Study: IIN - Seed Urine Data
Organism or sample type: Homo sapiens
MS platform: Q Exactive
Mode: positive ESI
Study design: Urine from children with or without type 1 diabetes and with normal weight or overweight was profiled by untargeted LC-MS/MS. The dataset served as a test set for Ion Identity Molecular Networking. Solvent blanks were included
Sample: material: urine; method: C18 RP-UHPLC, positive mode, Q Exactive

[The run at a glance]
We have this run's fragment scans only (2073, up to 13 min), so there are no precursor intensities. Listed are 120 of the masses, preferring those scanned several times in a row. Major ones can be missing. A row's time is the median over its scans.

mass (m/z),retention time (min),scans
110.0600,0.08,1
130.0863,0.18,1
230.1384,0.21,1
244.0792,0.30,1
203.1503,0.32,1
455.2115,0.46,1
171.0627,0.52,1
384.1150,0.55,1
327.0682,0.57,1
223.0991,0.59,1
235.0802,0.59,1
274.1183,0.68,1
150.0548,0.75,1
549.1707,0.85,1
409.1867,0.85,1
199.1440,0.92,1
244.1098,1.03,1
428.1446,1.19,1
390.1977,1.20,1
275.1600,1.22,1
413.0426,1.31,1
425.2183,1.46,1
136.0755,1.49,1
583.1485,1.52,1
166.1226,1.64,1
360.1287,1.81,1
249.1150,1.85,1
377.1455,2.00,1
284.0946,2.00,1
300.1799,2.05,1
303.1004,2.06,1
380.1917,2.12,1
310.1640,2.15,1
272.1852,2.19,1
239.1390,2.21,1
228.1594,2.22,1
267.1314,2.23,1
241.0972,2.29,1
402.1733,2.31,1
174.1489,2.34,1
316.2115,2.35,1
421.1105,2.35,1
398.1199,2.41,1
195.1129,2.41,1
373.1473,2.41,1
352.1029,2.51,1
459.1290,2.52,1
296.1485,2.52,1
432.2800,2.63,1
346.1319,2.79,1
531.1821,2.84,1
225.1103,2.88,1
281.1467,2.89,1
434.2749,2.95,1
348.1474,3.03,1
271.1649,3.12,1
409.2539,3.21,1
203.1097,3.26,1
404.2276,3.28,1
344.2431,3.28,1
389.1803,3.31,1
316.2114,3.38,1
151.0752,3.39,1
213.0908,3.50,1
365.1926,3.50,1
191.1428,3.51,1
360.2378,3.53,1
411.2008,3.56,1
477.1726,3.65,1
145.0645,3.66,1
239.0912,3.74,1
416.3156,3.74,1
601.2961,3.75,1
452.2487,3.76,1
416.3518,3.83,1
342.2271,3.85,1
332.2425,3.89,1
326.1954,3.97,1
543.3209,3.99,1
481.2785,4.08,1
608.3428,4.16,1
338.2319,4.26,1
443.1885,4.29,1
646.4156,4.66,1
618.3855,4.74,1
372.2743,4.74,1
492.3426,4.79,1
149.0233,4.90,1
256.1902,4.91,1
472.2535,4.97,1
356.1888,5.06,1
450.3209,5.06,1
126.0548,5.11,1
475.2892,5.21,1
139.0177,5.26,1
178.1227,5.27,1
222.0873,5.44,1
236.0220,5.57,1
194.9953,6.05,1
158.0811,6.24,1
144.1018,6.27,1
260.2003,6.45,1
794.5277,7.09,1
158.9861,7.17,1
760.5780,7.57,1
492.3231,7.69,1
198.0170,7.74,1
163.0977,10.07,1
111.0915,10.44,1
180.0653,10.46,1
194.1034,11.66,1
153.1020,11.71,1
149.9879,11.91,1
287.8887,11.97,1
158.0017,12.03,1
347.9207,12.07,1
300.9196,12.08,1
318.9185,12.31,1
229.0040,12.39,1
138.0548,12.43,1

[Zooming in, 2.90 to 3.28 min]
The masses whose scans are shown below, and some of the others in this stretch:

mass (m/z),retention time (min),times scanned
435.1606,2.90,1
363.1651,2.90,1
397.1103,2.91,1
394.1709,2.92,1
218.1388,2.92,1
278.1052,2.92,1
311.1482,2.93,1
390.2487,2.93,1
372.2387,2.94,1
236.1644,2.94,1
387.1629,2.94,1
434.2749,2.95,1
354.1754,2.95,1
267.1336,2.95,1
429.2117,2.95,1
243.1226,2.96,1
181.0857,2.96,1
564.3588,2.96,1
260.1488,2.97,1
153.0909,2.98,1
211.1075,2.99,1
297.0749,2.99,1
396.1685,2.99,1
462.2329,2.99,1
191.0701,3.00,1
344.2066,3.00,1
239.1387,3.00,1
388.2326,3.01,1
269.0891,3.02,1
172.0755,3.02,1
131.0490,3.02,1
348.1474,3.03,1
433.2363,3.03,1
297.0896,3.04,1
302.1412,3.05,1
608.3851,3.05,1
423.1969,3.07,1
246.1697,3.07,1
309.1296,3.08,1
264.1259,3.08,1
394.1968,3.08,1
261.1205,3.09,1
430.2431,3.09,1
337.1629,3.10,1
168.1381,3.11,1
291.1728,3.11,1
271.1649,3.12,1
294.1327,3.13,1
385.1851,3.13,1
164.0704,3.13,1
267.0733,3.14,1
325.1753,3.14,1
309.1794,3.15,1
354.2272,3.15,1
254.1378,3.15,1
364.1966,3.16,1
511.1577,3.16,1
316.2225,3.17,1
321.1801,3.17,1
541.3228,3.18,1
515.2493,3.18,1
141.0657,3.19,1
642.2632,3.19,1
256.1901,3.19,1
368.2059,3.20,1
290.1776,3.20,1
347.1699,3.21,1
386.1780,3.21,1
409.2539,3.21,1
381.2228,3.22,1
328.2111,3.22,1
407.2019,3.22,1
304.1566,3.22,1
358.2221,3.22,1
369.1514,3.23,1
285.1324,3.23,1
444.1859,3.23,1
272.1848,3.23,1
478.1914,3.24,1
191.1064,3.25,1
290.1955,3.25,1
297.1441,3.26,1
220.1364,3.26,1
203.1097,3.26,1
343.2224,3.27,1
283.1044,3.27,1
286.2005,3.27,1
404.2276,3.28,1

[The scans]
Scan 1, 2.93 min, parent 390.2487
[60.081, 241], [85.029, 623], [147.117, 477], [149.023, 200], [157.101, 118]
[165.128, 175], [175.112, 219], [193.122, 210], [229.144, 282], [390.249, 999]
Likely formula C19H35NO7 ([M+H]+, ion C19H36NO7+).
Peak assignments:
  m/z 60.081 C3H10N+
  m/z 85.029 C4H5O2+
  m/z 147.117 C11H15+
  m/z 149.023 C8H5O3+
  m/z 157.101 C12H13+
  m/z 165.128 C11H17O+
  m/z 175.112 C12H15O+
  m/z 193.122 C12H17O2+
  m/z 229.144 C12H21O4+
  m/z 390.249 C19H36NO7+ precursor

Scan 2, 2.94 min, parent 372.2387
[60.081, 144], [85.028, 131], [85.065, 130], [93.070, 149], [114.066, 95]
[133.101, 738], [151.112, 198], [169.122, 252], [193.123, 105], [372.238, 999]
Comes out with scan 1, and together they fit one molecule, C19H35NO7, as [M+H]+ there and [M+H-H2O]+ here. So this ion is probably C19H34NO6+.
Peak assignments:
  m/z 60.081 C3H10N+
  m/z 85.028 C4H5O2+
  m/z 85.065 C5H9O+
  m/z 93.070 C7H9+
  m/z 133.101 C10H13+
  m/z 151.112 C10H15O+
  m/z 169.122 C10H17O2+
  m/z 193.123 C12H17O2+
  m/z 372.238 C19H34NO6+ precursor

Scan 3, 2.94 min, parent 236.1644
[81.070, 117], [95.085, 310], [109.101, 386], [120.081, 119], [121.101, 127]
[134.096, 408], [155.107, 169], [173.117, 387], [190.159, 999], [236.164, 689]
Tentatively 2-(pentylamino)-3-phenylpropanoic acid, CCCCCNC(Cc1ccccc1)C(=O)O or a related isomer (C14H21NO2, [M+H]+).
Chance of each structure for C14H21NO2 [M+H]+:
  2-(pentylamino)-3-phenylpropanoic acid, CCCCCNC(Cc1ccccc1)C(=O)O 35%
  2-(3-methylbutylamino)-3-phenylpropanoic acid, CC(C)CCNC(Cc1ccccc1)C(=O)O 17%
  not listed 48%
Peak assignments:
  m/z 81.070 C6H9+
  m/z 95.085 C7H11+
  m/z 109.101 C8H13+
  m/z 120.081 C8H10N+
  m/z 121.101 C9H13+
  m/z 134.096 C9H12N+
  m/z 155.107 C9H15O2+ loss of C5H7N
  m/z 190.159 C13H20N+ loss of CH2O2
  m/z 236.164 C14H22NO2+ precursor

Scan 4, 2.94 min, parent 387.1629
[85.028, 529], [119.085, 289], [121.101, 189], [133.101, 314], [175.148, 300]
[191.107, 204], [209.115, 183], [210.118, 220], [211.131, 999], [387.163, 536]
Best ion formula, uncertain: C16H28NaO9+.
Peak assignments:
  m/z 85.028 C4H5O2+
  m/z 119.085 C9H11+
  m/z 121.101 C9H13+
  m/z 133.101 C10H13+
  m/z 175.148 C13H19+
  m/z 191.107 C12H15O2+
  m/z 209.115 C10H18NaO3+
  m/z 211.131 C10H20NaO3+
  m/z 387.163 C16H28NaO9+ precursor

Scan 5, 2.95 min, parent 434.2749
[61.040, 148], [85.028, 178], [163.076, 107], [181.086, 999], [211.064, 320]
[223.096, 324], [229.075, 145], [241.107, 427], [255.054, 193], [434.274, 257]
Fragments with one fitting formula: 85.028 C4H5O2+. No formula scored well. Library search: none.

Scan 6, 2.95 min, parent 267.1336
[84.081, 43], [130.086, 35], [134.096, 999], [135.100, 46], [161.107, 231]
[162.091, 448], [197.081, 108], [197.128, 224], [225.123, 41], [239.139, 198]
Likely formula C13H18N2O4 ([M+H]+, ion C13H19N2O4+).
Chance of each structure for C13H18N2O4 [M+H]+:
  CC(=O)NC(CCCCn1cccc1C=O)C(=O)O (in silico) 19%
  not listed 81%
Peak assignments:
  m/z 84.081 C5H10N+
  m/z 134.096 C9H12N+
  m/z 161.107 C10H13N2+
  m/z 162.091 C10H12NO+
  m/z 197.081 C10H13O4+ loss of C3H6N2
  m/z 197.128 C10H17N2O2+ loss of C3H2O2
  m/z 225.123 C11H17N2O3+ loss of C2H2O
  m/z 239.139 C12H19N2O3+ loss of CO

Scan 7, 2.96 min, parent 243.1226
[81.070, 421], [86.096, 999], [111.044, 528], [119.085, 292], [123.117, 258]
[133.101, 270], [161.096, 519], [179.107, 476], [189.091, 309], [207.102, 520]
Neutral losses: 2 H2O to 207.102, 3 H2O to 189.091, CH2O2 + H2O to 179.107, C6H10O5 to 81.070. Fragments with one fitting formula: 133.101 C10H13+, 123.117 C9H15+, 119.085 C9H11+, 111.044 C6H7O2+, 86.096 C5H12N+, 81.070 C6H9+. Often a marker: 86.096 (leucine or isoleucine immonium); isomers are possible. No formula scored well. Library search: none.

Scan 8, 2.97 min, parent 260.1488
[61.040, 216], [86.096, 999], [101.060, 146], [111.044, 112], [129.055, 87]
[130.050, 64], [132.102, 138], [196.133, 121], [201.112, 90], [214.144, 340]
Likely formula C12H21NO5 ([M+H]+, ion C12H22NO5+). Likely class: Carboxylic acids and derivatives.
Chance of each structure for C12H21NO5 [M+H]+:
  6-[(1-carboxy-3-methylbutyl)amino]-6-oxohexanoic acid, CC(C)CC(NC(=O)CCCCC(=O)O)C(=O)O (in silico) 5%
  CCC(C)C(NC(=O)CCCCC(=O)O)C(=O)O (in silico) 5%
  not listed 90%
Peak assignments:
  m/z 86.096 C5H12N+
  m/z 101.060 C5H9O2+
  m/z 111.044 C6H7O2+
  m/z 129.055 C6H9O3+
  m/z 130.050 C5H8NO3+
  m/z 132.102 C6H14NO2+
  m/z 196.133 C11H18NO2+ loss of CH2O2 + H2O
  m/z 201.112 C10H17O4+ loss of C2H5NO
  m/z 214.144 C11H20NO3+ loss of CH2O2

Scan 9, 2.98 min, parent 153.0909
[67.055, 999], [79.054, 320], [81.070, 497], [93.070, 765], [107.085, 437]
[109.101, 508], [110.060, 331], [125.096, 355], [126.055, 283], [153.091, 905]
The ion is C9H13O2+.
Peak assignments:
  m/z 67.055 C5H7+ loss of C4H6O2
  m/z 79.054 C6H7+ loss of C3H6O2
  m/z 81.070 C6H9+ loss of C3H4O2
  m/z 93.070 C7H9+ loss of C2H4O2
  m/z 107.085 C8H11+ loss of CH2O2
  m/z 109.101 C8H13+ loss of CO2
  m/z 125.096 C8H13O+ loss of CO
  m/z 153.091 C9H13O2+ precursor

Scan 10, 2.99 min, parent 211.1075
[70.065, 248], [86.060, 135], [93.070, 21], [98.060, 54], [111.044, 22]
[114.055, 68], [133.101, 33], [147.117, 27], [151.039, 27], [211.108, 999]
Tentatively Cyclic-Pro-hyp, O=C1C2CC(O)CN2C(=O)C2CCCN12 or a related isomer (C10H14N2O3, [M+H]+).
Chance of each structure for C10H14N2O3 [M+H]+:
  Cyclic-Pro-hyp, O=C1C2CC(O)CN2C(=O)C2CCCN12 33%
  not listed 67%
Peak assignments:
  m/z 70.065 C4H8N+
  m/z 86.060 C4H8NO+
  m/z 93.070 C7H9+
  m/z 98.060 C5H8NO+
  m/z 111.044 C6H7O2+
  m/z 114.055 C5H8NO2+ loss of C5H7NO
  m/z 151.039 C8H7O3+ loss of C2H8N2
  m/z 211.108 C10H15N2O3+ precursor

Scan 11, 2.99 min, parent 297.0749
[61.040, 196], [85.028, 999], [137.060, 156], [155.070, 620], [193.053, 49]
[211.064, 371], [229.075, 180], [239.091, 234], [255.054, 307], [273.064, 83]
Fragments with one fitting formula: 155.070 C8H11O3+, 85.028 C4H5O2+. Ranked ion formulas (unconfirmed): C9H17N2O7S+, score 0.32. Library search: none.

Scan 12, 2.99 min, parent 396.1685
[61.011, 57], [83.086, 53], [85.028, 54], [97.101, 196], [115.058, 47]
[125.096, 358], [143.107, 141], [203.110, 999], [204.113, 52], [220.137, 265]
Best ion formula, uncertain: C16H30NO8S+.
Peak assignments:
  m/z 61.011 C2H5S+
  m/z 83.086 C6H11+
  m/z 85.028 C4H5O2+
  m/z 97.101 C7H13+
  m/z 115.058 C6H11S+
  m/z 125.096 C8H13O+
  m/z 143.107 C8H15O2+
  m/z 203.110 C10H19O2S+
  m/z 220.137 C10H22NO2S+

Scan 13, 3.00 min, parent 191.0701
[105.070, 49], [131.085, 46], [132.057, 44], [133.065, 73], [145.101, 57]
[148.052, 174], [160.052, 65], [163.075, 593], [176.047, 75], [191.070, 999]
The ion is C11H11O3+. Likely class: Cinnamic acids and derivatives.
Peak assignments:
  m/z 105.070 C8H9+ loss of C3H2O3
  m/z 133.065 C9H9O+ loss of C2H2O2
  m/z 148.052 C9H8O2+•
  m/z 160.052 C10H8O2+•
  m/z 163.075 C10H11O2+ loss of CO
  m/z 176.047 C10H8O3+•
  m/z 191.070 C11H11O3+ precursor

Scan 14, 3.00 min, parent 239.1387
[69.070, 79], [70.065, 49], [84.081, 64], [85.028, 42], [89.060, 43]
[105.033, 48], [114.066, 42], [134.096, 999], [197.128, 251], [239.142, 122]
The ion is C12H19N2O3+. Likely class: Carboxylic acids and derivatives.
Peak assignments:
  m/z 69.070 C5H9+
  m/z 70.065 C4H8N+
  m/z 84.081 C5H10N+
  m/z 85.028 C4H5O2+
  m/z 105.033 C7H5O+
  m/z 134.096 C9H12N+
  m/z 197.128 C10H17N2O2+ loss of C2H2O
  m/z 239.142 C12H19N2O3+ precursor

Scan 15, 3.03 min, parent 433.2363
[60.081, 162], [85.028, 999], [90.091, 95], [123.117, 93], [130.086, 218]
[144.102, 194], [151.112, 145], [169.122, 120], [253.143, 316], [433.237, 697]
Likely formula C20H36N2O6S ([M+H]+, ion C20H37N2O6S+).
Chance of each structure for C20H36N2O6S [M+H]+:
  CCCCCC=CC(CC(=O)OC(CC(=O)[O-])C[N+](C)(C)C)SCC(N)C(=O)O (in silico) 14%
  CCCCCC=CC(CC(=O)OC(CCC(=O)[O-])[N+](C)(C)C)SCC(N)C(=O)O (in silico) 3%
  not listed 83%
Peak assignments:
  m/z 60.081 C3H10N+
  m/z 85.028 C4H5O2+
  m/z 90.091 C4H12NO+
  m/z 123.117 C9H15+
  m/z 130.086 C6H12NO2+
  m/z 144.102 C7H14NO2+
  m/z 151.112 C10H15O+
  m/z 169.122 C10H17O2+
  m/z 253.143 C14H21O4+
  m/z 433.237 C20H37N2O6S+ precursor

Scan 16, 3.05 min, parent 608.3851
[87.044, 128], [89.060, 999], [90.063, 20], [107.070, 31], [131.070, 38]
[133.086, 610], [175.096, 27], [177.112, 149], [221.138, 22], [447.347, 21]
[M+NH4]+ of C26H54O14. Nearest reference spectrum HO-PEG13-OH, OCCOCCOCCOCCOCCOCCOCCOCCOCCOCCOCCOCCOCCO; the fit is partial, so an isomer is as likely.
Peak assignments:
  m/z 87.044 C4H7O2+
  m/z 89.060 C4H9O2+
  m/z 133.086 C6H13O3+
  m/z 177.112 C8H17O4+
  m/z 221.138 C10H21O5+

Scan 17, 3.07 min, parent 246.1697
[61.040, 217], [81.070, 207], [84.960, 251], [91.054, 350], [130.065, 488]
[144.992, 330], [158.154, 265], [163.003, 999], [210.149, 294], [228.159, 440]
Best ion formula, uncertain: C12H24NO4+.
Peak assignments:
  m/z 81.070 C6H9+
  m/z 91.054 C7H7+
  m/z 130.065 C9H8N+
  m/z 158.154 C9H20NO+ loss of C3H4O3
  m/z 210.149 C12H20NO2+ loss of 2 H2O
  m/z 228.159 C12H22NO3+ loss of H2O

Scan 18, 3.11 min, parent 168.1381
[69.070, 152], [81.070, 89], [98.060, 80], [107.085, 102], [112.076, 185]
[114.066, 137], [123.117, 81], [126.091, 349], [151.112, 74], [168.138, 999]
The ion is C10H18NO+.
Peak assignments:
  m/z 69.070 C5H9+ loss of C5H9NO
  m/z 81.070 C6H9+ loss of C4H9NO
  m/z 98.060 C5H8NO+ loss of C5H10
  m/z 107.085 C8H11+ loss of C2H7NO
  m/z 112.076 C6H10NO+ loss of C4H8
  m/z 123.117 C9H15+ loss of CH3NO
  m/z 126.091 C7H12NO+ loss of C3H6
  m/z 151.112 C10H15O+ loss of NH3
  m/z 168.138 C10H18NO+ precursor

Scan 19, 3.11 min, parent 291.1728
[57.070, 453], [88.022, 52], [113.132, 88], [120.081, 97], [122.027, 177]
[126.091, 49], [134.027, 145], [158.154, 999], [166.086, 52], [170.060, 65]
Fragments with one fitting formula: 158.154 C9H20NO+, 113.132 C8H17+, 57.070 C4H9+. Ranked ion formulas (unconfirmed): C13H27N2O3S+, score 0.36. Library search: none.

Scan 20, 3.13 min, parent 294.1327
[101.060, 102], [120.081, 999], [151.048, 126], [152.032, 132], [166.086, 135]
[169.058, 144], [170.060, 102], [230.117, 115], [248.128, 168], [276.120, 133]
Likely formula C15H19NO5 ([M+H]+, ion C15H20NO5+).
Chance of each structure for C15H19NO5 [M+H]+:
  6-[(1-carboxy-2-phenylethyl)amino]-6-oxohexanoic acid, O=C(O)CCCCC(=O)NC(Cc1ccccc1)C(=O)O (in silico) 22%
  not listed 78%
Peak assignments:
  m/z 101.060 C5H9O2+
  m/z 120.081 C8H10N+
  m/z 166.086 C9H12NO2+
  m/z 230.117 C14H16NO2+ loss of CH2O2 + H2O
  m/z 248.128 C14H18NO3+ loss of CH2O2

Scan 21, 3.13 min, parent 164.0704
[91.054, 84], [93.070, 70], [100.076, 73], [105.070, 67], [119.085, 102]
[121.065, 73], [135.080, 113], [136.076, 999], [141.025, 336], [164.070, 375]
Likely formula C9H9NO2 ([M+H]+, ion C9H10NO2+).
Peak assignments:
  m/z 91.054 C7H7+ loss of C2H3NO2
  m/z 93.070 C7H9+ loss of C2HNO2
  m/z 105.070 C8H9+ loss of CHNO2
  m/z 121.065 C8H9O+ loss of HNCO
  m/z 136.076 C8H10NO+ loss of CO
  m/z 164.070 C9H10NO2+ precursor

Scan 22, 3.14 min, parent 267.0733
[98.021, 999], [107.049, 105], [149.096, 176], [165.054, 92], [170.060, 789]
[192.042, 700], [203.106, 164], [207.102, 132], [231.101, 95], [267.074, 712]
Likely formula C13H12N2O3 ([M+Na]+, ion C13H12N2NaO3+).
Chance of each structure for C13H12N2O3 [M+Na]+:
  Indolyl-3-acryloylglycine, O=C(O)CNC(=O)C=Cc1c[nH]c2ccccc12 18%
  2-[3-(1H-indol-2-yl)prop-2-enoylamino]acetic acid, O=C(O)CNC(=O)C=Cc1cc2ccccc2[nH]1 18%
  not listed 64%
Peak assignments:
  m/z 98.021 C2H5NNaO2+
  m/z 107.049 C7H7O+
  m/z 165.054 C9H9O3+
  m/z 170.060 C11H8NO+ loss of C2H4NNaO2
  m/z 192.042 C11H7NNaO+ loss of C2H5NO2
  m/z 267.074 C13H12N2NaO3+ precursor

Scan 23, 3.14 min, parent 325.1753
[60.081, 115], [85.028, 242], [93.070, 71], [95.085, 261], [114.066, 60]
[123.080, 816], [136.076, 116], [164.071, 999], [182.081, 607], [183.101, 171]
Likely formula C16H24N2O5 ([M+H]+, ion C16H25N2O5+).
Peak assignments:
  m/z 60.081 C3H10N+
  m/z 85.028 C4H5O2+
  m/z 93.070 C7H9+
  m/z 95.085 C7H11+
  m/z 123.080 C8H11O+
  m/z 136.076 C8H10NO+
  m/z 164.071 C9H10NO2+
  m/z 182.081 C9H12NO3+
  m/z 183.101 C10H15O3+

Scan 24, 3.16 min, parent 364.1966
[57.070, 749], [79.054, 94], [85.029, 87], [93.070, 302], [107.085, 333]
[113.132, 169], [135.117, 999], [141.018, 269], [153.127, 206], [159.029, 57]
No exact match. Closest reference: 2-(hydroxymethyl)-6-[4-(hydroxymethyl)-1-propan-2-ylcyclohex-3-en-1-yl]oxyoxane-3,4,5-triol, CC(C)C1(OC2OC(CO)C(O)C(O)C2O)CC=C(CO)CC1 ([M+NH4]+ 350.2173), shifted by +13.9793 (+O -H2). (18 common, 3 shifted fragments) Ion C16H30NO8+, neutral C16H26O8. The formula is firmer than the structure.
Peak assignments:
  m/z 57.070 C4H9+
  m/z 79.054 C6H7+
  m/z 85.029 C4H5O2+
  m/z 93.070 C7H9+
  m/z 107.085 C8H11+
  m/z 135.117 C10H15+
  m/z 141.018 C6H5O4+
  m/z 153.127 C10H17O+
  m/z 159.029 C6H7O5+

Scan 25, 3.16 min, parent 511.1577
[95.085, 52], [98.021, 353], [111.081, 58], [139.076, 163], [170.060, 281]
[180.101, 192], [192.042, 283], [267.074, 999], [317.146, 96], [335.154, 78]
Comes out with scan 22, and the two masses fit one molecule, C13H12N2O3, as [M+Na]+ there and [2M+Na]+ here. The ion is then C26H24N4NaO6+.
Peak assignments:
  m/z 95.085 C7H11+
  m/z 98.021 C2H5NNaO2+
  m/z 111.081 C7H11O+
  m/z 139.076 C8H11O2+
  m/z 170.060 C11H8NO+
  m/z 180.101 C10H14NO2+
  m/z 192.042 C11H7NNaO+
  m/z 267.074 C13H12N2NaO3+
  m/z 335.154 C24H19N2+

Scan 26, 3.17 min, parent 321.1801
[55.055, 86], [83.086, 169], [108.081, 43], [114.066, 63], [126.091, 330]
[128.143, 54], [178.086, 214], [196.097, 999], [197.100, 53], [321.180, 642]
Best ion formula, uncertain: C17H25N2O4+.
Peak assignments:
  m/z 55.055 C4H7+
  m/z 83.086 C6H11+
  m/z 108.081 C7H10N+
  m/z 126.091 C7H12NO+
  m/z 128.143 C8H18N+
  m/z 178.086 C10H12NO2+
  m/z 196.097 C10H14NO3+
  m/z 321.180 C17H25N2O4+ precursor

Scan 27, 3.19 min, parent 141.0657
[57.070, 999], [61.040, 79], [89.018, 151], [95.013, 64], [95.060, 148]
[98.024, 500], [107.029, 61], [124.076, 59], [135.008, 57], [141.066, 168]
The ion is C6H9N2O2+.
Peak assignments:
  m/z 57.070 C4H9+ loss of C2N2O2
  m/z 95.013 C5H3O2+ loss of CH6N2
  m/z 95.060 C5H7N2+ loss of CH2O2
  m/z 98.024 C4H4NO2+ loss of C2H5N
  m/z 141.066 C6H9N2O2+ precursor

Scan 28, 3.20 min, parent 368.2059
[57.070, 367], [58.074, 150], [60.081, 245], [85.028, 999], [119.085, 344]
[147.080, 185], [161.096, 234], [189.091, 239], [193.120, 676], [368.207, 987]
The ion is C19H30NO6+.
Peak assignments:
  m/z 57.070 C4H9+
  m/z 60.081 C3H10N+
  m/z 85.028 C4H5O2+
  m/z 119.085 C9H11+
  m/z 147.080 C10H11O+
  m/z 161.096 C11H13O+
  m/z 189.091 C12H13O2+
  m/z 368.207 C19H30NO6+ precursor

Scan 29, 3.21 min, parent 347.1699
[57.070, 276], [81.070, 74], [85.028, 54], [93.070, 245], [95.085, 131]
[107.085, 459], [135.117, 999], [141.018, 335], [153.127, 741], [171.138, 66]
Appears at about the same time as scan 24, and the two masses fit one molecule, C16H26O8, as [M+NH4]+ there and [M+H]+ here. So this ion is probably C16H27O8+.
Peak assignments:
  m/z 57.070 C4H9+
  m/z 81.070 C6H9+
  m/z 85.028 C4H5O2+
  m/z 93.070 C7H9+
  m/z 95.085 C7H11+
  m/z 107.085 C8H11+
  m/z 135.117 C10H15+
  m/z 141.018 C6H5O4+
  m/z 153.127 C10H17O+
  m/z 171.138 C10H19O2+

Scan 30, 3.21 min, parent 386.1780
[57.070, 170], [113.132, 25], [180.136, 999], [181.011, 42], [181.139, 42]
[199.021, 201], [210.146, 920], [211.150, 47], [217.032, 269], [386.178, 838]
Likely formula C16H29NO8 ([M+Na]+, ion C16H29NNaO8+).
Peak assignments:
  m/z 57.070 C4H9+
  m/z 180.136 C9H19NNaO+
  m/z 181.011 C6H6NaO5+
  m/z 199.021 C6H8NaO6+
  m/z 210.146 C10H21NNaO2+
  m/z 217.032 C6H10NaO7+
  m/z 386.178 C16H29NNaO8+ precursor

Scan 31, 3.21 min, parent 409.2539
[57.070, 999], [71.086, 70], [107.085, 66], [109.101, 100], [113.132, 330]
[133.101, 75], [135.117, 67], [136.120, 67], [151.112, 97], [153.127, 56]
Best ion formula, uncertain: C18H37N2O8+. Another ion of the same compound would help confirm this.
Peak assignments:
  m/z 57.070 C4H9+
  m/z 71.086 C5H11+
  m/z 107.085 C8H11+
  m/z 109.101 C8H13+
  m/z 113.132 C8H17+
  m/z 133.101 C10H13+
  m/z 135.117 C10H15+
  m/z 151.112 C10H15O+
  m/z 153.127 C10H17O+

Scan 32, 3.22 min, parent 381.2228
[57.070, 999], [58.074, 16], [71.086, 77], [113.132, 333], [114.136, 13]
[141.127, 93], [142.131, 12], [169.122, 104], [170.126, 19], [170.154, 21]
Appears at about the same time as scan 30, and together they fit one molecule, C16H29NO8, as [M+Na]+ there and [M+NH4]+ here. So this ion is probably C16H33N2O8+.
Peak assignments:
  m/z 57.070 C4H9+
  m/z 71.086 C5H11+
  m/z 113.132 C8H17+
  m/z 141.127 C9H17O+
  m/z 169.122 C10H17O2+

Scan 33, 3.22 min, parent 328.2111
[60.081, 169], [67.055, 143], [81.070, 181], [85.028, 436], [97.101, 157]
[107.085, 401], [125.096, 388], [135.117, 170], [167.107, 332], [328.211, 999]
Fragments are those of a acylcarnitine. Mass fits CAR 10:2;O, C17H29NO5, as [M+H]+. Only the carbons, unsaturation and extra oxygens of the chain are known.
Peak assignments:
  m/z 60.081 C3H10N+
  m/z 67.055 C5H7+
  m/z 81.070 C6H9+
  m/z 85.028 C4H5O2+
  m/z 97.101 C7H13+
  m/z 107.085 C8H11+
  m/z 125.096 C8H13O+
  m/z 135.117 C10H15+
  m/z 167.107 C10H15O2+
  m/z 328.211 C17H30NO5+ precursor

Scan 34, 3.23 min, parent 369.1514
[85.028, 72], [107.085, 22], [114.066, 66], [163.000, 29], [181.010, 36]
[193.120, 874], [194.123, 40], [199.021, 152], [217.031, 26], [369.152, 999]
Comes out with scan 24, and the two masses fit one molecule, C16H26O8, as [M+NH4]+ there and [M+Na]+ here. So this ion is probably C16H26NaO8+.
Peak assignments:
  m/z 85.028 C4H5O2+
  m/z 181.010 C6H6NaO5+
  m/z 193.120 C10H18NaO2+
  m/z 199.021 C6H8NaO6+
  m/z 369.152 C16H26NaO8+ precursor

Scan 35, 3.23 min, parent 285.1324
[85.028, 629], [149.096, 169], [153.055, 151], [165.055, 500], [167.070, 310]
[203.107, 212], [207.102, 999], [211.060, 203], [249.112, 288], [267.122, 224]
The ion is C14H21O6+.
Peak assignments:
  m/z 85.028 C4H5O2+
  m/z 149.096 C10H13O+
  m/z 153.055 C8H9O3+
  m/z 165.055 C9H9O3+
  m/z 167.070 C9H11O3+
  m/z 203.107 C13H15O2+
  m/z 207.102 C12H15O3+ loss of C2H6O3
  m/z 211.060 C10H11O5+ loss of C4H10O
  m/z 249.112 C14H17O4+ loss of 2 H2O
  m/z 267.122 C14H19O5+ loss of H2O

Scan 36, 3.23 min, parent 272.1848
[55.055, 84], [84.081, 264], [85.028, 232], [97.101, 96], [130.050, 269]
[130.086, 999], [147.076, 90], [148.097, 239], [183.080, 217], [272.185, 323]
Best ion formula, uncertain: C14H26NO4+.
Peak assignments:
  m/z 55.055 C4H7+
  m/z 84.081 C5H10N+
  m/z 85.028 C4H5O2+
  m/z 97.101 C7H13+
  m/z 130.050 C5H8NO3+
  m/z 130.086 C6H12NO2+
  m/z 148.097 C6H14NO3+
  m/z 272.185 C14H26NO4+ precursor

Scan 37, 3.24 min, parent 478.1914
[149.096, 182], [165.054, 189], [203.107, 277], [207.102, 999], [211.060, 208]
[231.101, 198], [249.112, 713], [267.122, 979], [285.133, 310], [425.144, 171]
Likely formula C20H28O12 ([M+NH4]+, ion C20H32NO12+).
Peak assignments:
  m/z 149.096 C10H13O+
  m/z 165.054 C9H9O3+
  m/z 203.107 C13H15O2+
  m/z 207.102 C12H15O3+
  m/z 211.060 C10H11O5+
  m/z 231.101 C14H15O3+
  m/z 249.112 C14H17O4+
  m/z 267.122 C14H19O5+
  m/z 285.133 C14H21O6+
  m/z 425.144 C20H25O10+ loss of 2 H2O + NH3

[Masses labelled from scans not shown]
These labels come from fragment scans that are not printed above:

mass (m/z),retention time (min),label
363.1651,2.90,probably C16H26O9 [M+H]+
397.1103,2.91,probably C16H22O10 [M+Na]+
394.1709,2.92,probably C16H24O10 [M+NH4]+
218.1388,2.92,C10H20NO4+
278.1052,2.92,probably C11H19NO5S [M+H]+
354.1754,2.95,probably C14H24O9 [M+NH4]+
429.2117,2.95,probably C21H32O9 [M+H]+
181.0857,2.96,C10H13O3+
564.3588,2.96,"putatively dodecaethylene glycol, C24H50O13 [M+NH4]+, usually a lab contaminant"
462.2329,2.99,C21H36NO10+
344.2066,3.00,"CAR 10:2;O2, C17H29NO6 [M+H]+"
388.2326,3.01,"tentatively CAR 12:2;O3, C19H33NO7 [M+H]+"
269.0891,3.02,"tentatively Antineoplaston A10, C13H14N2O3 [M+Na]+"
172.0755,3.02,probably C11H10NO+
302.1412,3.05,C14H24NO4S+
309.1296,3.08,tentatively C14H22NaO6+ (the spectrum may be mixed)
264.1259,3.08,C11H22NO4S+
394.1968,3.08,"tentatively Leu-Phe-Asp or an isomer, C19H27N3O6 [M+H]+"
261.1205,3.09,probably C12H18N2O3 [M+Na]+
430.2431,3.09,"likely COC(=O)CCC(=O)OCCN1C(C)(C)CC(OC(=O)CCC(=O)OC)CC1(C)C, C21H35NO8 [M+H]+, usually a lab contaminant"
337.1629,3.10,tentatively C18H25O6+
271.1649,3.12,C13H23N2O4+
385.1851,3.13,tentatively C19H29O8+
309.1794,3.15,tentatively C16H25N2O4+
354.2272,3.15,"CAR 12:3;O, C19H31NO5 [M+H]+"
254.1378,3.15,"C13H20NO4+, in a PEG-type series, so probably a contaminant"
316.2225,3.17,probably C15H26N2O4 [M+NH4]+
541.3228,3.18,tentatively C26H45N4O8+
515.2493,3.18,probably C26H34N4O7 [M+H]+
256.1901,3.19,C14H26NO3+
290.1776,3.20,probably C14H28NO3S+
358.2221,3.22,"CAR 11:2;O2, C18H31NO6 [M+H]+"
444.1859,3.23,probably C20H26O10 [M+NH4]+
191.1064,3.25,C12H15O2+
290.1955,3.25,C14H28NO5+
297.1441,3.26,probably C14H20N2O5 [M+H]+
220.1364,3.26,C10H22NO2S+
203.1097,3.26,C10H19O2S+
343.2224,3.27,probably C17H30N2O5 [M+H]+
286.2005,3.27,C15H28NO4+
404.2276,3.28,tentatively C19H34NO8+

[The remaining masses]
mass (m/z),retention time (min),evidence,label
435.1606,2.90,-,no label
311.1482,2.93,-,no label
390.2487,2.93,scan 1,probably C19H35NO7 [M+H]+
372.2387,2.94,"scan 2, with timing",probably [M+H-H2O]+ of the molecule that gives 390.2487 (C19H35NO7)
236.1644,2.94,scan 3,"tentatively 2-(pentylamino)-3-phenylpropanoic acid or an isomer, C14H21NO2 [M+H]+"
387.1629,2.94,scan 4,tentatively C16H28NaO9+
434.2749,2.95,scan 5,no label
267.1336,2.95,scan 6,probably C13H18N2O4 [M+H]+
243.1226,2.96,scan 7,no label
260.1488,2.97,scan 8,probably C12H21NO5 [M+H]+
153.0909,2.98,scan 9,C9H13O2+
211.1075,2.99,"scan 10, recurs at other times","tentatively Cyclic-Pro-hyp or an isomer, C10H14N2O3 [M+H]+ (perhaps background, or a peak's tail)"
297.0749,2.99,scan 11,no label
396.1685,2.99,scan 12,tentatively C16H30NO8S+
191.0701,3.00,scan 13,C11H11O3+
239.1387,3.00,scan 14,C12H19N2O3+
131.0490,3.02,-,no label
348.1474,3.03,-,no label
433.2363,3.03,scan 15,probably C20H36N2O6S [M+H]+
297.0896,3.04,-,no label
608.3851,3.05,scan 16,"tentatively HO-PEG13-OH or an isomer, C26H54O14 [M+NH4]+, usually a lab contaminant"
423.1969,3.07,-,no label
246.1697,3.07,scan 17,tentatively C12H24NO4+
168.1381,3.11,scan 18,C10H18NO+
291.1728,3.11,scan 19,no label
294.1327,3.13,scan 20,probably C15H19NO5 [M+H]+
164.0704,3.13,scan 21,probably C9H9NO2 [M+H]+
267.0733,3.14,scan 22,probably C13H12N2O3 [M+Na]+
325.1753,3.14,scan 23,probably C16H24N2O5 [M+H]+
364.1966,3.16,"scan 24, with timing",probably [M+NH4]+ of the molecule that gives 347.1699 (C16H26O8)
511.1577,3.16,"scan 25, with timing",probably [2M+Na]+ of the molecule that gives 267.0733 (C13H12N2O3)
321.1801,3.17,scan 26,tentatively C17H25N2O4+
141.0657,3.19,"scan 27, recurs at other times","C6H9N2O2+ (perhaps background, or a peak's tail)"
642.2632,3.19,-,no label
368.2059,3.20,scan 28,C19H30NO6+
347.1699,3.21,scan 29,probably C16H26O8 [M+H]+
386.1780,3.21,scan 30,probably C16H29NO8 [M+Na]+
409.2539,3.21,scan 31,tentatively C18H37N2O8+
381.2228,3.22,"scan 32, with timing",probably [M+NH4]+ of the molecule that gives 386.1780 (C16H29NO8)
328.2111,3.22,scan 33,"CAR 10:2;O, C17H29NO5 [M+H]+"
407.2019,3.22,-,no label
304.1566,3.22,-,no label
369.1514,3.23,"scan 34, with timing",probably [M+Na]+ of the molecule that gives 347.1699 (C16H26O8)
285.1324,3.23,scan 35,C14H21O6+
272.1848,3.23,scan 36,tentatively C14H26NO4+
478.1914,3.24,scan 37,probably C20H28O12 [M+NH4]+
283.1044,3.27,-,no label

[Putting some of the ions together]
- At 2.93 min, 2 masses probably come from one molecule, C19H35NO7: 390.2487 [M+H]+ and 372.2387 [M+H-H2O]+.
- At 3.14 min, 2 masses probably come from one molecule, C13H12N2O3: 267.0733 [M+Na]+ and 511.1577 [2M+Na]+.
- At 3.21 min, 3 masses probably come from one molecule, C16H26O8: 347.1699 [M+H]+, 369.1514 [M+Na]+ and 364.1966 [M+NH4]+.
- At 3.21 min, 2 masses probably come from one molecule, C16H29NO8: 386.1780 [M+Na]+ and 381.2228 [M+NH4]+.